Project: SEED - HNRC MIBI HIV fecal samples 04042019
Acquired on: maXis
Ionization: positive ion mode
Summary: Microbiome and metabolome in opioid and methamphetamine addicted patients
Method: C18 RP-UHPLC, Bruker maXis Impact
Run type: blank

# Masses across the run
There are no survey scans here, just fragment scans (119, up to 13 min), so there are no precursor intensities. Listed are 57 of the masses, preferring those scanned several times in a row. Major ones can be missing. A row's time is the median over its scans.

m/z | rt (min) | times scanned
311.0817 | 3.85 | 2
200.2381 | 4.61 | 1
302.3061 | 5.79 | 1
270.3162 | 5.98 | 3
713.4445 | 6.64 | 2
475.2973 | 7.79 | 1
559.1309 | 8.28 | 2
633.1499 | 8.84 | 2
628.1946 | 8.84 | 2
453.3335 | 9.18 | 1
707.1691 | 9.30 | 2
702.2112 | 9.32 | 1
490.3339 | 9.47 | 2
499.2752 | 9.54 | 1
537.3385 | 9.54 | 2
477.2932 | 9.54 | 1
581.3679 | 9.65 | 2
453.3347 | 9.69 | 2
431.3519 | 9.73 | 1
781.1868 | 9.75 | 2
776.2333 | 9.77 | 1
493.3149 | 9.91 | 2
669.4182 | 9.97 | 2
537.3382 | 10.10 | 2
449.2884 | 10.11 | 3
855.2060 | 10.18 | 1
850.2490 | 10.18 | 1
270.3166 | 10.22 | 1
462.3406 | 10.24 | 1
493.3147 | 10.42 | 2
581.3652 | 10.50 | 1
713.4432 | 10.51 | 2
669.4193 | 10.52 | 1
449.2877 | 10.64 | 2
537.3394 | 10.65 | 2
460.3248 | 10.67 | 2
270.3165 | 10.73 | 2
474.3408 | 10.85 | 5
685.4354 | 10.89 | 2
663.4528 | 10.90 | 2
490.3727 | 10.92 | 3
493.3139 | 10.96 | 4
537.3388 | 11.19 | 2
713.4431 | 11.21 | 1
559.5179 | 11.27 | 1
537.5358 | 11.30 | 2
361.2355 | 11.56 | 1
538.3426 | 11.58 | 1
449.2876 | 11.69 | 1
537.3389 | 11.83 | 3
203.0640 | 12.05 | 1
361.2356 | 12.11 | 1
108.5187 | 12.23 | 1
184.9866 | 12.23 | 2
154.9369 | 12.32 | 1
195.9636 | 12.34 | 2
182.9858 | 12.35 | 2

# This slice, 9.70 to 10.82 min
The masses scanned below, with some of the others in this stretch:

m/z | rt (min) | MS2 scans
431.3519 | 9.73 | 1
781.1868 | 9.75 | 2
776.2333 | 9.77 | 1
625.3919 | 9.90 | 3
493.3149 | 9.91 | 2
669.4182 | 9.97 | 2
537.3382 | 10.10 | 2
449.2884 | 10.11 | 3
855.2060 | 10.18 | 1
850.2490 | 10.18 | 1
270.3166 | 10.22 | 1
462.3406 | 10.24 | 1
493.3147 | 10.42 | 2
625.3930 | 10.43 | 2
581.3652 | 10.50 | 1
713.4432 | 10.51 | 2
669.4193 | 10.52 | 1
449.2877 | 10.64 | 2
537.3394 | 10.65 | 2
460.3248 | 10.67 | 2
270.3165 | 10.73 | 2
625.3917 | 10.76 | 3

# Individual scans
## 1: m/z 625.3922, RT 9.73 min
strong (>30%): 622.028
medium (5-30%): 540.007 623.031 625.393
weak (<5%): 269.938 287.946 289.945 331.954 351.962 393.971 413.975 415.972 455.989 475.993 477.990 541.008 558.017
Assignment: Best ion formula, uncertain: C32H58NaO10+. Another ion of the same compound would help confirm this. Some main peaks are unassigned, so the spectrum may be mixed.

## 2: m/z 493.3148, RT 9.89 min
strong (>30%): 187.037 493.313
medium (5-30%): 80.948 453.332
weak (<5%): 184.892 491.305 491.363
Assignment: [M+Na]+ of C26H46O7; best candidate, uncertain: CC(C)(C)CC(C)(C)c1ccc(OCCOCCOCCOCCOCCOCCO)cc1. Confidence 0.58. Likely class: Benzene and substituted derivatives. Another ion of the same compound would help confirm this.

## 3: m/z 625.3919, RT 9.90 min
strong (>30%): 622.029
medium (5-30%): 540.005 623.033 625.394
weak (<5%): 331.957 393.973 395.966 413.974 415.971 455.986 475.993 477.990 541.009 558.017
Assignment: Composition C32H58NaO10+; not identified further. Another ion of the same compound would help confirm this. Some main peaks are unassigned, so the spectrum may be mixed.

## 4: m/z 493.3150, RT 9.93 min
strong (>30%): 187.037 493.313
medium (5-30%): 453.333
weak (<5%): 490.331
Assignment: [M+Na]+ of C26H46O7; best candidate, uncertain: CC(C)(C)CC(C)(C)c1ccc(OCCOCCOCCOCCOCCOCCO)cc1. Another ion of the same compound would help confirm this. Confidence 0.55.

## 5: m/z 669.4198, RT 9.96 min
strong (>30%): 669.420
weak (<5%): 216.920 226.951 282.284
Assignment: Composition C34H62NaO11+; not identified further. Another ion of the same compound would help confirm this.

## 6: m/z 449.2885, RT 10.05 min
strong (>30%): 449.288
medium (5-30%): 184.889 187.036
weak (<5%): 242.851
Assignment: [M+Na]+ of C24H42O6; best candidate, uncertain: CC(C)(C)CC(C)(C)c1ccc(OCCOCCOCCOCCOCCO)cc1. Another ion of the same compound would help confirm this. Confidence 0.59.

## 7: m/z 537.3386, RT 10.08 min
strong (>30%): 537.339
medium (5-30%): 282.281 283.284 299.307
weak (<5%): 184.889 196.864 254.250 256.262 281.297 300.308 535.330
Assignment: Best ion formula, uncertain: C28H50NaO8+. Another ion of the same compound would help confirm this.

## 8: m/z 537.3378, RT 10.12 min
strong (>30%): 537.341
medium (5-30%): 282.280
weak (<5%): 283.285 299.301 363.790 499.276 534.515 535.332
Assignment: Best ion formula, uncertain: C28H50NaO8+. Another ion of the same compound would help confirm this.

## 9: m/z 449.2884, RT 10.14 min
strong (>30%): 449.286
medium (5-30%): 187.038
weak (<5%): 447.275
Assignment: Composition C24H42NaO6+; not identified further. Another ion of the same compound would help confirm this.

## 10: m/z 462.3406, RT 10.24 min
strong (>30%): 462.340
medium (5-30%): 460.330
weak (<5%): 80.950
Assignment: Best ion formula, uncertain: C24H48NO7+. Another ion of the same compound would help confirm this.

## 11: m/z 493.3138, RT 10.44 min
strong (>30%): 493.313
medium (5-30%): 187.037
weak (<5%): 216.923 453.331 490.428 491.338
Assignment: Composition C26H46NaO7+; not identified further. Another ion of the same compound would help confirm this.

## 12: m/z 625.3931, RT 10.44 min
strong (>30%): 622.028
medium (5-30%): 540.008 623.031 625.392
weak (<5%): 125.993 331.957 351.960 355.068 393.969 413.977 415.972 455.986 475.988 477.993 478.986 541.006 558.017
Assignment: Composition C32H58NaO10+; not identified further. Another ion of the same compound would help confirm this. Some main peaks are unassigned, so the spectrum may be mixed.

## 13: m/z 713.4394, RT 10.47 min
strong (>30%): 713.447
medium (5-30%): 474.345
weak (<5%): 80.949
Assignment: Best ion formula, uncertain: C36H66NaO12+. Another ion of the same compound would help confirm this.

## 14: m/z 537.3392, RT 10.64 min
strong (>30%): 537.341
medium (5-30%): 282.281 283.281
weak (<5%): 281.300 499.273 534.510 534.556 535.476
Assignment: Best ion formula, uncertain: C28H50NaO8+. Another ion of the same compound would help confirm this.

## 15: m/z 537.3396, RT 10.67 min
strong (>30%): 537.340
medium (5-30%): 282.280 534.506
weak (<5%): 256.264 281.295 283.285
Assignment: Best ion formula, uncertain: C28H50NaO8+. Another ion of the same compound would help confirm this.

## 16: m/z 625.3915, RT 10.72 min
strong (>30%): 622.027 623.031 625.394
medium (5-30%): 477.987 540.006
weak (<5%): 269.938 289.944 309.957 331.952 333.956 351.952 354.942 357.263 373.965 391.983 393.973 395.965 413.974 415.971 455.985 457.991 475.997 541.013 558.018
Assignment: Composition C32H58NaO10+; not identified further. Another ion of the same compound would help confirm this. Some main peaks are unassigned, so the spectrum may be mixed.

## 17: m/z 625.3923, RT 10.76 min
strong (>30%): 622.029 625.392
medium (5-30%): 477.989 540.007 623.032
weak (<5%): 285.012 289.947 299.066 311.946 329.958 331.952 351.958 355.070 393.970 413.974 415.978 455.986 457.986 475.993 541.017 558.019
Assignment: Composition C32H58NaO10+; not identified further. Another ion of the same compound would help confirm this. Some main peaks are unassigned, so the spectrum may be mixed.

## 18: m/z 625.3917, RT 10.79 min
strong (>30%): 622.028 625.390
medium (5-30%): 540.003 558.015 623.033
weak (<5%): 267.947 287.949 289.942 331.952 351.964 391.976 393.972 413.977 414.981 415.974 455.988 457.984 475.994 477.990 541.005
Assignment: Composition C32H58NaO10+; not identified further. Another ion of the same compound would help confirm this. Some main peaks are unassigned, so the spectrum may be mixed.

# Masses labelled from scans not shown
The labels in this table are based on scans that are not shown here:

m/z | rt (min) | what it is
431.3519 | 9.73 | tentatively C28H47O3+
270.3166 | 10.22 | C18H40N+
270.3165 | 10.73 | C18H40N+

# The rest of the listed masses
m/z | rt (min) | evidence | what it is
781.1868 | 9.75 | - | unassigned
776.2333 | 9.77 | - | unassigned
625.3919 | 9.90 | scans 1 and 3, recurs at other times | tentatively C32H58NaO10+ (the spectrum may be mixed) (perhaps background, or a peak's tail)
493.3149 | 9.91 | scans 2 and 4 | tentatively CC(C)(C)CC(C)(C)c1ccc(OCCOCCOCCOCCOCCOCCO)cc1, C26H46O7 [M+Na]+, usually a lab contaminant
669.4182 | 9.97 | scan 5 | probably C34H62NaO11+
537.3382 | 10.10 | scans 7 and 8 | tentatively C28H50NaO8+
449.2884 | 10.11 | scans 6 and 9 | tentatively CC(C)(C)CC(C)(C)c1ccc(OCCOCCOCCOCCOCCO)cc1, C24H42O6 [M+Na]+, usually a lab contaminant
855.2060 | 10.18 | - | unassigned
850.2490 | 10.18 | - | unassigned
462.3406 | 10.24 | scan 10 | tentatively C24H48NO7+
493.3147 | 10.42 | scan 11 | probably C26H46NaO7+
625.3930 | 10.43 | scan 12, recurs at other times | probably C32H58NaO10+ (the spectrum may be mixed) (perhaps background, or a peak's tail)
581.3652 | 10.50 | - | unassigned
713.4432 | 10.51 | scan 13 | tentatively C36H66NaO12+
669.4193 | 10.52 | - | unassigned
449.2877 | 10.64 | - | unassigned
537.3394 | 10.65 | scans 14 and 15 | tentatively C28H50NaO8+
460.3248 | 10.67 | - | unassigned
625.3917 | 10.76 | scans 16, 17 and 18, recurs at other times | probably C32H58NaO10+ (the spectrum may be mixed) (perhaps background, or a peak's tail)